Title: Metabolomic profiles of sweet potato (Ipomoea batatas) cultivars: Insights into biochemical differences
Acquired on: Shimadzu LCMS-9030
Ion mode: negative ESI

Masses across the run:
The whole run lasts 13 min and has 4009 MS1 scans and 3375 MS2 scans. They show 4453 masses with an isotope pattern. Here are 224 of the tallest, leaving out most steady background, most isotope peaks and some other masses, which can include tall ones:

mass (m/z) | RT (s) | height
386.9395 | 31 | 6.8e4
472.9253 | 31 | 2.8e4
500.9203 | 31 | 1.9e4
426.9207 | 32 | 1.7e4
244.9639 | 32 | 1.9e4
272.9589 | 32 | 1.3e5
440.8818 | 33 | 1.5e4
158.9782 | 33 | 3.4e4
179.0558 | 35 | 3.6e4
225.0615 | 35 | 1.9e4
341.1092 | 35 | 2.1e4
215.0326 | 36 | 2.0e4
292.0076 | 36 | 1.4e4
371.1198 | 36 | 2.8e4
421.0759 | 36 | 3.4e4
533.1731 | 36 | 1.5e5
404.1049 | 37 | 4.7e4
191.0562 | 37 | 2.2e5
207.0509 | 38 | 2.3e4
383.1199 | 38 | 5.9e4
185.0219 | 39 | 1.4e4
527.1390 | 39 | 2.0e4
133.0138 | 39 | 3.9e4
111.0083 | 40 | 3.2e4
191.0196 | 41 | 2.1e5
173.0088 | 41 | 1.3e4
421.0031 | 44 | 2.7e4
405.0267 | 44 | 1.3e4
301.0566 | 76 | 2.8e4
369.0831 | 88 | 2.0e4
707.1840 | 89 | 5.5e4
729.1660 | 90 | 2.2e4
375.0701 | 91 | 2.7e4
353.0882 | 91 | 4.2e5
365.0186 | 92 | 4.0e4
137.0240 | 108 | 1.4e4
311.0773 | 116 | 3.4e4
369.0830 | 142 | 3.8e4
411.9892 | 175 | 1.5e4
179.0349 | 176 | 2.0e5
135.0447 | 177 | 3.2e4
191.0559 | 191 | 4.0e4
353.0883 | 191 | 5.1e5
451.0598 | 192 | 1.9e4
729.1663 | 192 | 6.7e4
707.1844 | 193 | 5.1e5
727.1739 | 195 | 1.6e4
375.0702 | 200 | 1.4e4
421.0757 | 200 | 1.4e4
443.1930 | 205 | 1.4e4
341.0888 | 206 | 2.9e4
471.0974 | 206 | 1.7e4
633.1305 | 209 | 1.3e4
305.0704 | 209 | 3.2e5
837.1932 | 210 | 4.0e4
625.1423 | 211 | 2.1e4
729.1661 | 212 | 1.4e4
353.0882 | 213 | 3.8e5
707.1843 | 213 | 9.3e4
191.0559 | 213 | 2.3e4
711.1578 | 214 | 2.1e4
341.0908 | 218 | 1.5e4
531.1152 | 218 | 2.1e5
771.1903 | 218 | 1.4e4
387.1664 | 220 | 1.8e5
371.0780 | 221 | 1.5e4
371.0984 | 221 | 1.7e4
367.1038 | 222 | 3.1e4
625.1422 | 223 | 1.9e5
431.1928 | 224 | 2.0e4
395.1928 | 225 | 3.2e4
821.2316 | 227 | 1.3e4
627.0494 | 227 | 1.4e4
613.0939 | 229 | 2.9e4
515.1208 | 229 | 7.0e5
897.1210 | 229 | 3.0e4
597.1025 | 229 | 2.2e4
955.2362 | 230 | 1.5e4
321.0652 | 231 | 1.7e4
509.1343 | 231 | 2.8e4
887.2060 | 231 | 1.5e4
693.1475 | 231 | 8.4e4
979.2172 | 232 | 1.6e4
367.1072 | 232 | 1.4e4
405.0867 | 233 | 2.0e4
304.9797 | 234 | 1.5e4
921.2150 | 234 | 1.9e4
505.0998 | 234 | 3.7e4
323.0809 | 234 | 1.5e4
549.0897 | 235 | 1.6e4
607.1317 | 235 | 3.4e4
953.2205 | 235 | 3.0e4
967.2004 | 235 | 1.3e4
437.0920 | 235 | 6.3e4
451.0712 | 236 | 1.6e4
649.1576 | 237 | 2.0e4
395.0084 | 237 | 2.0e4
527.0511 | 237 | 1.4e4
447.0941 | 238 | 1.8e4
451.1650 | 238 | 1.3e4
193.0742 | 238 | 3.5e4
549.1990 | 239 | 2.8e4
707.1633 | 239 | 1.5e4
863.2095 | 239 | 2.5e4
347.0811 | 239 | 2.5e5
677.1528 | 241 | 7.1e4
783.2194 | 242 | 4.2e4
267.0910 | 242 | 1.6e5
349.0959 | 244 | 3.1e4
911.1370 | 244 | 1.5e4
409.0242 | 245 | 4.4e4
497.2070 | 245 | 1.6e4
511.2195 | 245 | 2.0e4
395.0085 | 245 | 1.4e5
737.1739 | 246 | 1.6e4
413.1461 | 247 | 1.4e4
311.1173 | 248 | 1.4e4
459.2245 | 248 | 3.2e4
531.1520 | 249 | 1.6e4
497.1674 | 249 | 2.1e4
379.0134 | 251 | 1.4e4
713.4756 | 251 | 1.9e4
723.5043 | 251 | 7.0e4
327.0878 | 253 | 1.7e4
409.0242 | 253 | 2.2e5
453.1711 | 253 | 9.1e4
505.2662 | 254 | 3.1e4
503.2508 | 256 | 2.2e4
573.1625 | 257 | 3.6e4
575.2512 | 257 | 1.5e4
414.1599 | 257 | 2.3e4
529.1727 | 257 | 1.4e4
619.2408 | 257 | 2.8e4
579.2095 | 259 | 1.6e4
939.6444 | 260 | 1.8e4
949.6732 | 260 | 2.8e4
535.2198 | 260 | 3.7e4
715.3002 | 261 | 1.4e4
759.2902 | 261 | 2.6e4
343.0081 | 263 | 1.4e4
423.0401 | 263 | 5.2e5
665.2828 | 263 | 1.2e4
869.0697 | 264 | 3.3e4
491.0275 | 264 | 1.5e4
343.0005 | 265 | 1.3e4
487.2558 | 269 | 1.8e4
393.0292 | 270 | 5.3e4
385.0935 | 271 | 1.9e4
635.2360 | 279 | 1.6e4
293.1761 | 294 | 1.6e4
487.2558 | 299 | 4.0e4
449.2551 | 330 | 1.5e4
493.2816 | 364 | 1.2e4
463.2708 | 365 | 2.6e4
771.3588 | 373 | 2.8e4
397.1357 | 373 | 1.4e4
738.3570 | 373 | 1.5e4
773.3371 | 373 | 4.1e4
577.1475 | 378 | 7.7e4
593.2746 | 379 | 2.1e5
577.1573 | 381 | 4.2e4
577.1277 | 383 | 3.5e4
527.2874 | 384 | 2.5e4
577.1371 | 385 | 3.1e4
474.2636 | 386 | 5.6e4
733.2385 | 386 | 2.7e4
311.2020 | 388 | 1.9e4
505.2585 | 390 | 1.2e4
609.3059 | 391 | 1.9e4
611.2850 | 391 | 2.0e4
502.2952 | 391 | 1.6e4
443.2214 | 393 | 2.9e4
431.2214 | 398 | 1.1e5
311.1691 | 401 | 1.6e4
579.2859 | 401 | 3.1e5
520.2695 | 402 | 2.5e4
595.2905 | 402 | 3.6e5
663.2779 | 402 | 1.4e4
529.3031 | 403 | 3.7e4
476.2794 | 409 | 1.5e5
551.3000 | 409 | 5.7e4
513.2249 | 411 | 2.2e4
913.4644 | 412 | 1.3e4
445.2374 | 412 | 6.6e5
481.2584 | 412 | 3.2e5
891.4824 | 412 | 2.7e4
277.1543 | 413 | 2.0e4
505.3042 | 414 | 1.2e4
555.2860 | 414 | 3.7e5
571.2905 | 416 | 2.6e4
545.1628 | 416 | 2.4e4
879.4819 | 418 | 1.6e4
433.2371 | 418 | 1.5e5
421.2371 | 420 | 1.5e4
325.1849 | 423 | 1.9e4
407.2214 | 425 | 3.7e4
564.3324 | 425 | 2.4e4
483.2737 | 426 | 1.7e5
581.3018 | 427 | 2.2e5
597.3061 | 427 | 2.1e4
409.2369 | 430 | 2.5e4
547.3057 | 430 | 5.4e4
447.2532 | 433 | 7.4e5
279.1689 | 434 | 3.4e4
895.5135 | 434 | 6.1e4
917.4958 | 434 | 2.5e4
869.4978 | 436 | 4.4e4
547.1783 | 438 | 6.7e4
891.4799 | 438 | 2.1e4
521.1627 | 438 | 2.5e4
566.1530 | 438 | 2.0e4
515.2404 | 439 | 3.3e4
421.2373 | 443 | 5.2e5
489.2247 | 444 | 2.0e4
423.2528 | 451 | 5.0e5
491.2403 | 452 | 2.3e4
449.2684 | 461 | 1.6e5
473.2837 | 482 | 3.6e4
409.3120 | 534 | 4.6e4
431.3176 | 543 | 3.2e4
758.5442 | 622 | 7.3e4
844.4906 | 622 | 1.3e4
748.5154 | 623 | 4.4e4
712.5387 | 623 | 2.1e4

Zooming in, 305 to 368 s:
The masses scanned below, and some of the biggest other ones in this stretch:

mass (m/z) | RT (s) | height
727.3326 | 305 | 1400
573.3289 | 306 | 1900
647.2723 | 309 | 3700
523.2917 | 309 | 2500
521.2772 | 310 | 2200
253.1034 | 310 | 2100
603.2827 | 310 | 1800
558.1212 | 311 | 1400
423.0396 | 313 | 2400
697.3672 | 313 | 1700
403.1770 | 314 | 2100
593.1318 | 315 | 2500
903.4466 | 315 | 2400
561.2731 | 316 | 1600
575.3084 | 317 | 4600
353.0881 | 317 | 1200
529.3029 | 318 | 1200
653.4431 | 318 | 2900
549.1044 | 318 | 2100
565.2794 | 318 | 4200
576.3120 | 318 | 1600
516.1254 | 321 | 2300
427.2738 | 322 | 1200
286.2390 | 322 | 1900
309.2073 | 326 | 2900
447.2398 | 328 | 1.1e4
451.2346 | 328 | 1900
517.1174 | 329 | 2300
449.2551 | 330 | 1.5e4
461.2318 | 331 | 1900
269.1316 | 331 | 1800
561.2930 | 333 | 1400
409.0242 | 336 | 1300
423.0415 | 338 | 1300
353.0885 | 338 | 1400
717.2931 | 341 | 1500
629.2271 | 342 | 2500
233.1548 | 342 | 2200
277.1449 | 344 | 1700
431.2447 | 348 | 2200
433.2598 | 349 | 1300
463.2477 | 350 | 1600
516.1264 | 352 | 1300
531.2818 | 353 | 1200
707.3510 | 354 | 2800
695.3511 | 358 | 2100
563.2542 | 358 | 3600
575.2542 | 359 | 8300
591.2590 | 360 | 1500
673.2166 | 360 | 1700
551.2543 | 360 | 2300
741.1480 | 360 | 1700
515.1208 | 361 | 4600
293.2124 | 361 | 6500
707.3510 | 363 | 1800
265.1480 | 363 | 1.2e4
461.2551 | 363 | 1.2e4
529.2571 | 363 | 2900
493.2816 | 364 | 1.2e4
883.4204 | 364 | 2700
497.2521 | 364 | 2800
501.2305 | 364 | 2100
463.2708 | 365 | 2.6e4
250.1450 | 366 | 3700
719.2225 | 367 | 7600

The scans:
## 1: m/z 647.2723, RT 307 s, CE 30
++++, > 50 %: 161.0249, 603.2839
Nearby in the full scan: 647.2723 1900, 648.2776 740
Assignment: Ion formula probably C33H43O13-. A better scan would help confirm this.

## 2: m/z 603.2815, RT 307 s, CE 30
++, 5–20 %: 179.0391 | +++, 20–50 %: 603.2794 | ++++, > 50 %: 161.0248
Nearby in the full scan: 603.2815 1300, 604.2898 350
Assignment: Ion formula probably C32H43O11-. (p = 0.68).
Annotated peaks: 603.2794 = C32H43O11- precursor; 161.0248 = C9H5O3-

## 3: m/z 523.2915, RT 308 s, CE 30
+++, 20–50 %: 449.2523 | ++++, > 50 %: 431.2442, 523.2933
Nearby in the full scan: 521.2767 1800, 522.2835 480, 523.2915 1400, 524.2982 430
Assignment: Ion formula probably C28H43O9-. (p = 0.54).
Annotated peaks: 523.2933 = C28H43O9- precursor; 449.2523 = C25H37O7- loss of C3H6O2; 431.2442 = C25H35O6- loss of C3H8O3

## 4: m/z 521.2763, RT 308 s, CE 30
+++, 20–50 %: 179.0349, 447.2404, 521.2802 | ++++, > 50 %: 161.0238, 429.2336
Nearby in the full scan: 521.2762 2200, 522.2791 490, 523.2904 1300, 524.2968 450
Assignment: Ion formula C28H41O9-; adduct and structure open. A better scan would help confirm this. (p = 0.97).
Annotated peaks: 521.2802 = C28H41O9- precursor; 179.0349 = C9H7O4-; 161.0238 = C9H5O3-

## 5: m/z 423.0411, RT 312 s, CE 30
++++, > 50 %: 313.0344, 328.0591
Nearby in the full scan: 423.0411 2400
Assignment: C18H15O10S-; most likely C18H16O10S as [M-H]-. No structure assigned. (p = 0.98). Likely class: Flavonoids.
Annotated peaks: 328.0591 = C17H12O7-•; 313.0344 = C16H9O7-
Possible structures for C18H16O10S [M-H]- (probability): Mikanin 3-O-sulfate, COc1ccc(-c2oc3cc(OC)c(OC)c(O)c3c(=O)c2OS(=O)(=O)O)cc1: 0.06; Quercetin 7,3',4'-trimethyl ether 3-sulfate, COc1cc(O)c2c(=O)c(OS(=O)(=O)O)c(-c3ccc(OC)c(OC)c3)oc2c1: 0.04; COc1ccc(-c2oc3cc(OS(=O)(=O)O)c(OC)c(O)c3c(=O)c2OC)cc1 (in silico): 0.04; none of these: 0.86

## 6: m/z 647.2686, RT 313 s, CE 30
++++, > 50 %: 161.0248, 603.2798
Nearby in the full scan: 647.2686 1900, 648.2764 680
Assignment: C33H43O13-; most likely C33H44O13 as [M-H]-. No structure assigned. (p = 0.97).
Annotated peaks: 603.2798 = C32H43O11- loss of CO2; 161.0248 = C9H5O3-

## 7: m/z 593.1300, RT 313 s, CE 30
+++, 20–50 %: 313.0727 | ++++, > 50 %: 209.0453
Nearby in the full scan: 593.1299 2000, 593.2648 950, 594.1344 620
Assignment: Ion formula C30H25O13-; adduct and structure open. (p = 0.97).
Annotated peaks: 209.0453 = C10H9O5-

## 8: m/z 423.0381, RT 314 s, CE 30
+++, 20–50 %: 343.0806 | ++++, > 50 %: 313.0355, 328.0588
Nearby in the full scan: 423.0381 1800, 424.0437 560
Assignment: C18H15O10S-; most likely C18H16O10S as [M-H]-. No structure assigned. (p = 0.98). Likely class: Flavonoids.
Annotated peaks: 343.0806 = C18H15O7- loss of SO3; 328.0588 = C17H12O7-•; 313.0355 = C16H9O7-
Possible structures for C18H16O10S [M-H]- (probability): Mikanin 3-O-sulfate, COc1ccc(-c2oc3cc(OC)c(OC)c(O)c3c(=O)c2OS(=O)(=O)O)cc1: 0.06; Quercetin 7,3',4'-trimethyl ether 3-sulfate, COc1cc(O)c2c(=O)c(OS(=O)(=O)O)c(-c3ccc(OC)c(OC)c3)oc2c1: 0.04; COc1ccc(-c2oc3cc(OS(=O)(=O)O)c(OC)c(O)c3c(=O)c2OC)cc1 (in silico): 0.04; none of these: 0.86

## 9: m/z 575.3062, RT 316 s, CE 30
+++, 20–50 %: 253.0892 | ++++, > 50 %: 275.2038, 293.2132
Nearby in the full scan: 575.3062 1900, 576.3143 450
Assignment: Ion formula probably C28H47O12-. A better scan would help confirm this.

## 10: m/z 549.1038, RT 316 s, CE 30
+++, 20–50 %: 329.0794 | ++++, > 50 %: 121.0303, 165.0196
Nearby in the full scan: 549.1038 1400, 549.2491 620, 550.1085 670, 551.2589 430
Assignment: Ion formula probably C28H21O12-. A better scan would help confirm this. (p = 0.82).
Annotated peaks: 165.0196 = C8H5O4-; 121.0303 = C7H5O2-
Possible structures for C28H22O12 [M-H]- (probability): O=C(O)c1ccc(C(=O)OCCOC(=O)c2ccc(C(=O)OCCOC(=O)c3ccc(C(=O)O)cc3)cc2)cc1: 0.26; none of these: 0.74

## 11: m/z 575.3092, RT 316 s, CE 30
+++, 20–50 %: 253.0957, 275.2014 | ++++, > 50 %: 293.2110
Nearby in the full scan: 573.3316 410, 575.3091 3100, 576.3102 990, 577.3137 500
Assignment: Ion formula C28H47O12-; adduct and structure open. (p = 0.99). Likely class: Fatty Acyls.
Annotated peaks: 293.2110 = C18H29O3-; 275.2014 = C18H27O2-

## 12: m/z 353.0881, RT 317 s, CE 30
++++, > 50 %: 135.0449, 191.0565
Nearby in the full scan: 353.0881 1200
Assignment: [M-H]- of C16H18O9: Chlorogenic Acid, O=C(C=Cc1ccc(O)c(O)c1)OC1CC(O)(C(=O)O)CC(O)C1O, or an isomer much like it. (p = 0.93). Likely class: Cinnamic acids and derivatives.
Annotated peaks: 191.0565 = C7H11O6-; 135.0449 = C8H7O2-
Possible structures for C16H18O9 [M-H]- (probability): Chlorogenic Acid, O=C(C=Cc1ccc(O)c(O)c1)OC1CC(O)(C(=O)O)CC(O)C1O: 0.42; Cryptochlorogenic acid, O=C(C=Cc1ccc(O)c(O)c1)OC1C(O)CC(O)(C(=O)O)CC1O: 0.04; none of these: 0.54

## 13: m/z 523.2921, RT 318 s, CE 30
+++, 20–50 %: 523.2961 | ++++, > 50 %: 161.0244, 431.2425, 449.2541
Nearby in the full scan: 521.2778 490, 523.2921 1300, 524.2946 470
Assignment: Ion formula probably C28H43O9-. This ion alone may not settle the call. (p = 0.72).
Annotated peaks: 523.2961 = C28H43O9- precursor; 449.2541 = C25H37O7- loss of C3H6O2; 431.2425 = C25H35O6- loss of C3H8O3; 161.0244 = C9H5O3-

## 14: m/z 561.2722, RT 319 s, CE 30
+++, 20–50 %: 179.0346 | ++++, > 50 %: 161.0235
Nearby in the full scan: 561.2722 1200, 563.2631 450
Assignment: C30H41O10-; most likely C30H42O10 as [M-H]-. No structure assigned. (p = 0.92). Likely class: Prenol lipids.
Annotated peaks: 179.0346 = C9H7O4-; 161.0235 = C9H5O3-

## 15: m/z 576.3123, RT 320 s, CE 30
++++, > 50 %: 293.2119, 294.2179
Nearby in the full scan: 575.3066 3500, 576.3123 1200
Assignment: Ion formula C28H47O12-; adduct and structure open. What was isolated is the M+1 isotope of that ion.

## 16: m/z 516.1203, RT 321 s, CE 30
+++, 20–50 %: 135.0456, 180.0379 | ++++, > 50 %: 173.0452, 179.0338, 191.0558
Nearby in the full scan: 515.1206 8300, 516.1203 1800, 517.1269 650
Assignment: Level 4: C18H27FNO13S-.
Annotated peaks: 191.0558 = C7H11O6-; 173.0452 = C7H9O5-

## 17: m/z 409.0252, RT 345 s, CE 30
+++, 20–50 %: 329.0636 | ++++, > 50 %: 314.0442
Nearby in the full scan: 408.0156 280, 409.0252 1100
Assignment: Ion formula probably C17H13O10S-.

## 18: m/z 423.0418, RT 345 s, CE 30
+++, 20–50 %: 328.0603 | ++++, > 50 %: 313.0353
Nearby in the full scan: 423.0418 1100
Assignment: C18H15O10S-; most likely C18H16O10S as [M-H]-. No structure assigned. A better scan would help confirm this. (p = 0.87).
Annotated peaks: 313.0353 = C16H9O7-
Possible structures for C18H16O10S [M-H]- (probability): Mikanin 3-O-sulfate, COc1ccc(-c2oc3cc(OC)c(OC)c(O)c3c(=O)c2OS(=O)(=O)O)cc1: 0.04; Quercetin 7,3',4'-trimethyl ether 3-sulfate, COc1cc(O)c2c(=O)c(OS(=O)(=O)O)c(-c3ccc(OC)c(OC)c3)oc2c1: 0.03; COc1ccc(-c2oc3cc(OS(=O)(=O)O)c(OC)c(O)c3c(=O)c2OC)cc1 (in silico): 0.03; none of these: 0.90

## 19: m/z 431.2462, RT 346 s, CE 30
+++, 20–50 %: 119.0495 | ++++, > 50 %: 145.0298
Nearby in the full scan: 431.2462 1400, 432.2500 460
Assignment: Ion formula probably C26H31N4O2-. (p = 0.54).
Annotated peaks: 145.0298 = C9H5O2-; 119.0495 = C8H7O-

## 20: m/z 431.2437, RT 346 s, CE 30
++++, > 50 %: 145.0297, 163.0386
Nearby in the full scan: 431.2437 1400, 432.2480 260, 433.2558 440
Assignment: Ion formula C25H35O6-; adduct and structure open. A better scan would help confirm this. (p = 0.97).
Annotated peaks: 145.0297 = C9H5O2-

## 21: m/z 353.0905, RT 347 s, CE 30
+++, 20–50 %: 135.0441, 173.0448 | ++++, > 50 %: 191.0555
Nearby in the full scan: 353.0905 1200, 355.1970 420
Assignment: [M-H]- of C16H18O9: Chlorogenic Acid, O=C(C=Cc1ccc(O)c(O)c1)OC1CC(O)(C(=O)O)CC(O)C1O, or an isomer much like it. (p = 0.94).
Annotated peaks: 191.0555 = C7H11O6-; 173.0448 = C7H9O5-; 135.0441 = C8H7O2-
Possible structures for C16H18O9 [M-H]- (probability): Chlorogenic Acid, O=C(C=Cc1ccc(O)c(O)c1)OC1CC(O)(C(=O)O)CC(O)C1O: 0.37; Cryptochlorogenic acid, O=C(C=Cc1ccc(O)c(O)c1)OC1C(O)CC(O)(C(=O)O)CC1O: 0.12; none of these: 0.51

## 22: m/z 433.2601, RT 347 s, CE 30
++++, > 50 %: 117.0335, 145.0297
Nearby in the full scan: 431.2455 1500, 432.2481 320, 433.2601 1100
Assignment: C25H37O6-; most likely C25H38O6 as [M-H]-. No structure assigned. A better scan would help confirm this. (p = 0.92).
Annotated peaks: 145.0297 = C9H5O2-; 117.0335 = C8H5O-
Possible structures for C25H38O6 [M-H]- (probability): O=C(O)CCCCCCCC(O)CCCCCCCOC(=O)C=Cc1ccc(O)cc1 (in silico): 0.04; O=C(O)CCCCCCCCC(O)CCCCCCOC(=O)C=Cc1ccc(O)cc1 (in silico): 0.03; O=C(O)CCCCCCCCC(CCCCCCO)OC(=O)C=Cc1ccc(O)cc1 (in silico): 0.03; none of these: 0.90

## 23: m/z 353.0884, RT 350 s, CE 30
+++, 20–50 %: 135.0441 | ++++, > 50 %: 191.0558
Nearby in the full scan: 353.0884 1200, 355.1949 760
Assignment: [M-H]- of C16H18O9, probably Chlorogenic Acid, O=C(C=Cc1ccc(O)c(O)c1)OC1CC(O)(C(=O)O)CC(O)C1O. (p = 0.84). Likely class: Cinnamic acids and derivatives.
Annotated peaks: 191.0558 = C7H11O6- quinate; 135.0441 = C8H7O2- from *C=Cc1ccc(O)c(O)c1
Possible structures for C16H18O9 [M-H]- (probability): Chlorogenic Acid, O=C(C=Cc1ccc(O)c(O)c1)OC1CC(O)(C(=O)O)CC(O)C1O: 0.84; Cryptochlorogenic acid, O=C(C=Cc1ccc(O)c(O)c1)OC1C(O)CC(O)(C(=O)O)CC1O: 0.04; none of these: 0.12

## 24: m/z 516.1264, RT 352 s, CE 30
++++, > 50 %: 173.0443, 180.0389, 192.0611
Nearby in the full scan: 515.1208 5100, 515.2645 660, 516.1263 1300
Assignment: Ion formula probably C25H23O12-. What was isolated is the M+1 isotope of that ion.

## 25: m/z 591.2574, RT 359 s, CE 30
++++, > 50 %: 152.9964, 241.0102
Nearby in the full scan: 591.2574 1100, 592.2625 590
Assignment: Probably LPI 18:4, C27H45O12P, as [M-H]-. A better scan would help confirm this. (p = 0.81).
Annotated peaks: 152.9964 = C3H6O5P-

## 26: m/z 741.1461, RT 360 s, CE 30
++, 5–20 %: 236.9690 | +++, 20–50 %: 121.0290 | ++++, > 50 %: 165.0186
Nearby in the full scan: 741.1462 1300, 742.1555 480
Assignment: Tentatively O=C(O)c1ccc(C(=O)OCCOC(=O)c2ccc(C(=O)OCCOC(=O)c3ccc(C(=O)OCCOC(=O)c4ccc(C(=O)O)cc4)cc3)cc2)cc1 (C38H30O16, [M-H]-). (p = 0.54).
Annotated peaks: 165.0186 = C8H5O4-; 121.0290 = C7H5O2-
Possible structures for C38H30O16 [M-H]- (probability): O=C(O)c1ccc(C(=O)OCCOC(=O)c2ccc(C(=O)OCCOC(=O)c3ccc(C(=O)OCCOC(=O)c4ccc(C(=O)O)cc4)cc3)cc2)cc1: 0.54; O=C(O)c1cccc(C(=O)OCCOC(=O)c2cccc(C(=O)OCCOC(=O)c3cccc(C(=O)OCCOC(=O)c4cccc(C(=O)O)c4)c3)c2)c1 (in silico): 0.03; none of these: 0.43

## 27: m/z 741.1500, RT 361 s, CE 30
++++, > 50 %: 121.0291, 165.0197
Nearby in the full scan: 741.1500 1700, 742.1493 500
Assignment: Tentatively O=C(O)c1ccc(C(=O)OCCOC(=O)c2ccc(C(=O)OCCOC(=O)c3ccc(C(=O)OCCOC(=O)c4ccc(C(=O)O)cc4)cc3)cc2)cc1 (C38H30O16, [M-H]-). (p = 0.55).
Annotated peaks: 165.0197 = C8H5O4-; 121.0291 = C7H5O2-
Possible structures for C38H30O16 [M-H]- (probability): O=C(O)c1ccc(C(=O)OCCOC(=O)c2ccc(C(=O)OCCOC(=O)c3ccc(C(=O)OCCOC(=O)c4ccc(C(=O)O)cc4)cc3)cc2)cc1: 0.55; O=C(O)c1cccc(C(=O)OCCOC(=O)c2cccc(C(=O)OCCOC(=O)c3cccc(C(=O)OCCOC(=O)c4cccc(C(=O)O)c4)c3)c2)c1 (in silico): 0.03; none of these: 0.42

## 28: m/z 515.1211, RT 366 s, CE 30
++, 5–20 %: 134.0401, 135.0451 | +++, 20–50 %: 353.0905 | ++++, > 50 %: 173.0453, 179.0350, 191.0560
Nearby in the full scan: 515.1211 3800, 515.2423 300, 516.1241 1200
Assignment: [M-H]- of C25H24O12, probably 3,4-di-O-caffeoylquinic acid, O=C(C=Cc1ccc(O)c(O)c1)OC1CC(O)(C(=O)O)CC(O)C1OC(=O)C=Cc1ccc(O)c(O)c1. (p = 0.70). Likely class: Organooxygen compounds.
Annotated peaks: 191.0560 = C7H11O6- quinate; 179.0350 = C9H7O4- caffeate; 173.0453 = C7H9O5-; 135.0451 = C8H7O2- from *C=Cc1ccc(O)c(O)c1
Possible structures for C25H24O12 [M-H]- (probability): 3,4-di-O-caffeoylquinic acid, O=C(C=Cc1ccc(O)c(O)c1)OC1CC(O)(C(=O)O)CC(O)C1OC(=O)C=Cc1ccc(O)c(O)c1: 0.70; Isochlorogenic acid A, O=C(C=Cc1ccc(O)c(O)c1)OC1CC(O)(C(=O)O)CC(OC(=O)C=Cc2ccc(O)c(O)c2)C1O: 0.05; none of these: 0.25

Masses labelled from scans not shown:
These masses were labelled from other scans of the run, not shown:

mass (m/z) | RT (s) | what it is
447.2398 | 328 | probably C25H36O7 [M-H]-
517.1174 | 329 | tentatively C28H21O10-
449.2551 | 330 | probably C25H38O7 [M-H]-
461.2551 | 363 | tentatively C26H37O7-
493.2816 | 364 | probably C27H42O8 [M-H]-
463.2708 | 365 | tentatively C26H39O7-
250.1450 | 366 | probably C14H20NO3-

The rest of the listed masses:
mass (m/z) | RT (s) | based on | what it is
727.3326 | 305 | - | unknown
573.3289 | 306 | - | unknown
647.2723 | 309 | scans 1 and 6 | probably C33H44O13 [M-H]-
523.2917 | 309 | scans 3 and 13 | tentatively C28H43O9-
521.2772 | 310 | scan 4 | probably C28H41O9-
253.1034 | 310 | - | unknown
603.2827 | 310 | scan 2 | tentatively C32H43O11-
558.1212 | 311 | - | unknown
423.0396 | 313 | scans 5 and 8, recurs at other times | probably C18H16O10S [M-H]- (perhaps background, or a peak's tail)
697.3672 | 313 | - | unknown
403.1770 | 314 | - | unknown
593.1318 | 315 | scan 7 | C30H25O13-
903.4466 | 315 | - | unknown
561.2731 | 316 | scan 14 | probably C30H42O10 [M-H]-
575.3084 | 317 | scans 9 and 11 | tentatively C28H47O12-, which with 529.3029 and 565.2794 fits [M+HCOO]- of C27H46O10
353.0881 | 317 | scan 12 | Chlorogenic Acid or an isomer, C16H18O9 [M-H]-
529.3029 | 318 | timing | probably [M-H]- of the molecule that gives 575.3084 (tentatively C27H46O10)
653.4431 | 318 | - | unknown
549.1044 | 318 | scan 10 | tentatively C28H21O12-
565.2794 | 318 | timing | probably [M+Cl]- of the molecule that gives 575.3084 (tentatively C27H46O10)
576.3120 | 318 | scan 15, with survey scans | probably an isotope peak of 575.3084
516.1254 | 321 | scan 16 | C18H27FNO13S-
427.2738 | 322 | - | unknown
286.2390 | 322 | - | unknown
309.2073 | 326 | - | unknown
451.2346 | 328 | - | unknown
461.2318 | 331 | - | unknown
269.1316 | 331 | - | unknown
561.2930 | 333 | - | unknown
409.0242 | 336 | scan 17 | tentatively C17H13O10S-
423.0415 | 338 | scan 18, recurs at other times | probably C18H16O10S [M-H]- (perhaps background, or a peak's tail)
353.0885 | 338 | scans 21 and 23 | Chlorogenic Acid or an isomer, C16H18O9 [M-H]-
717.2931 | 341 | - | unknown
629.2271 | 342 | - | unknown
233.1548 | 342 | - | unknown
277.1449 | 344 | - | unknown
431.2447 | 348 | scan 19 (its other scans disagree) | tentatively C26H31N4O2-
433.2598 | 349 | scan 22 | probably C25H38O6 [M-H]-
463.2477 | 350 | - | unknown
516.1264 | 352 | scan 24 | perhaps an isotope peak of C25H23O12-
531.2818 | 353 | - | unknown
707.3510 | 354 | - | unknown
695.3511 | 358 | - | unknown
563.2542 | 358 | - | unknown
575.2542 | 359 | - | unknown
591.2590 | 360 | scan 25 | likely LPI 18:4, C27H45O12P [M-H]-
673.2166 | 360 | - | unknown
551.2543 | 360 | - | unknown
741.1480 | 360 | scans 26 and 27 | tentatively O=C(O)c1ccc(C(=O)OCCOC(=O)c2ccc(C(=O)OCCOC(=O)c3ccc(C(=O)OCCOC(=O)c4ccc(C(=O)O)cc4)cc3)cc2)cc1, C38H30O16 [M-H]-, usually a lab contaminant
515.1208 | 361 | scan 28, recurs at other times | likely 3,4-di-O-caffeoylquinic acid, C25H24O12 [M-H]- (perhaps background, or a peak's tail)
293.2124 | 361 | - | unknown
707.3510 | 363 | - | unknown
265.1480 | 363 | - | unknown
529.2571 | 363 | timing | probably [M+Cl]- of the molecule that gives 493.2816 (C27H42O8)
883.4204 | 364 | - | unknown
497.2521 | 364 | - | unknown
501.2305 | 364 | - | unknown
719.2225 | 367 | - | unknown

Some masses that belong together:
- At 317 s, 3 masses probably come from one molecule, C27H46O10: 575.3084 [M+HCOO]-, 529.3029 [M-H]- and 565.2794 [M+Cl]-.
- At 364 s, 2 masses probably come from one molecule, C27H42O8: 493.2816 [M-H]- and 529.2571 [M+Cl]-.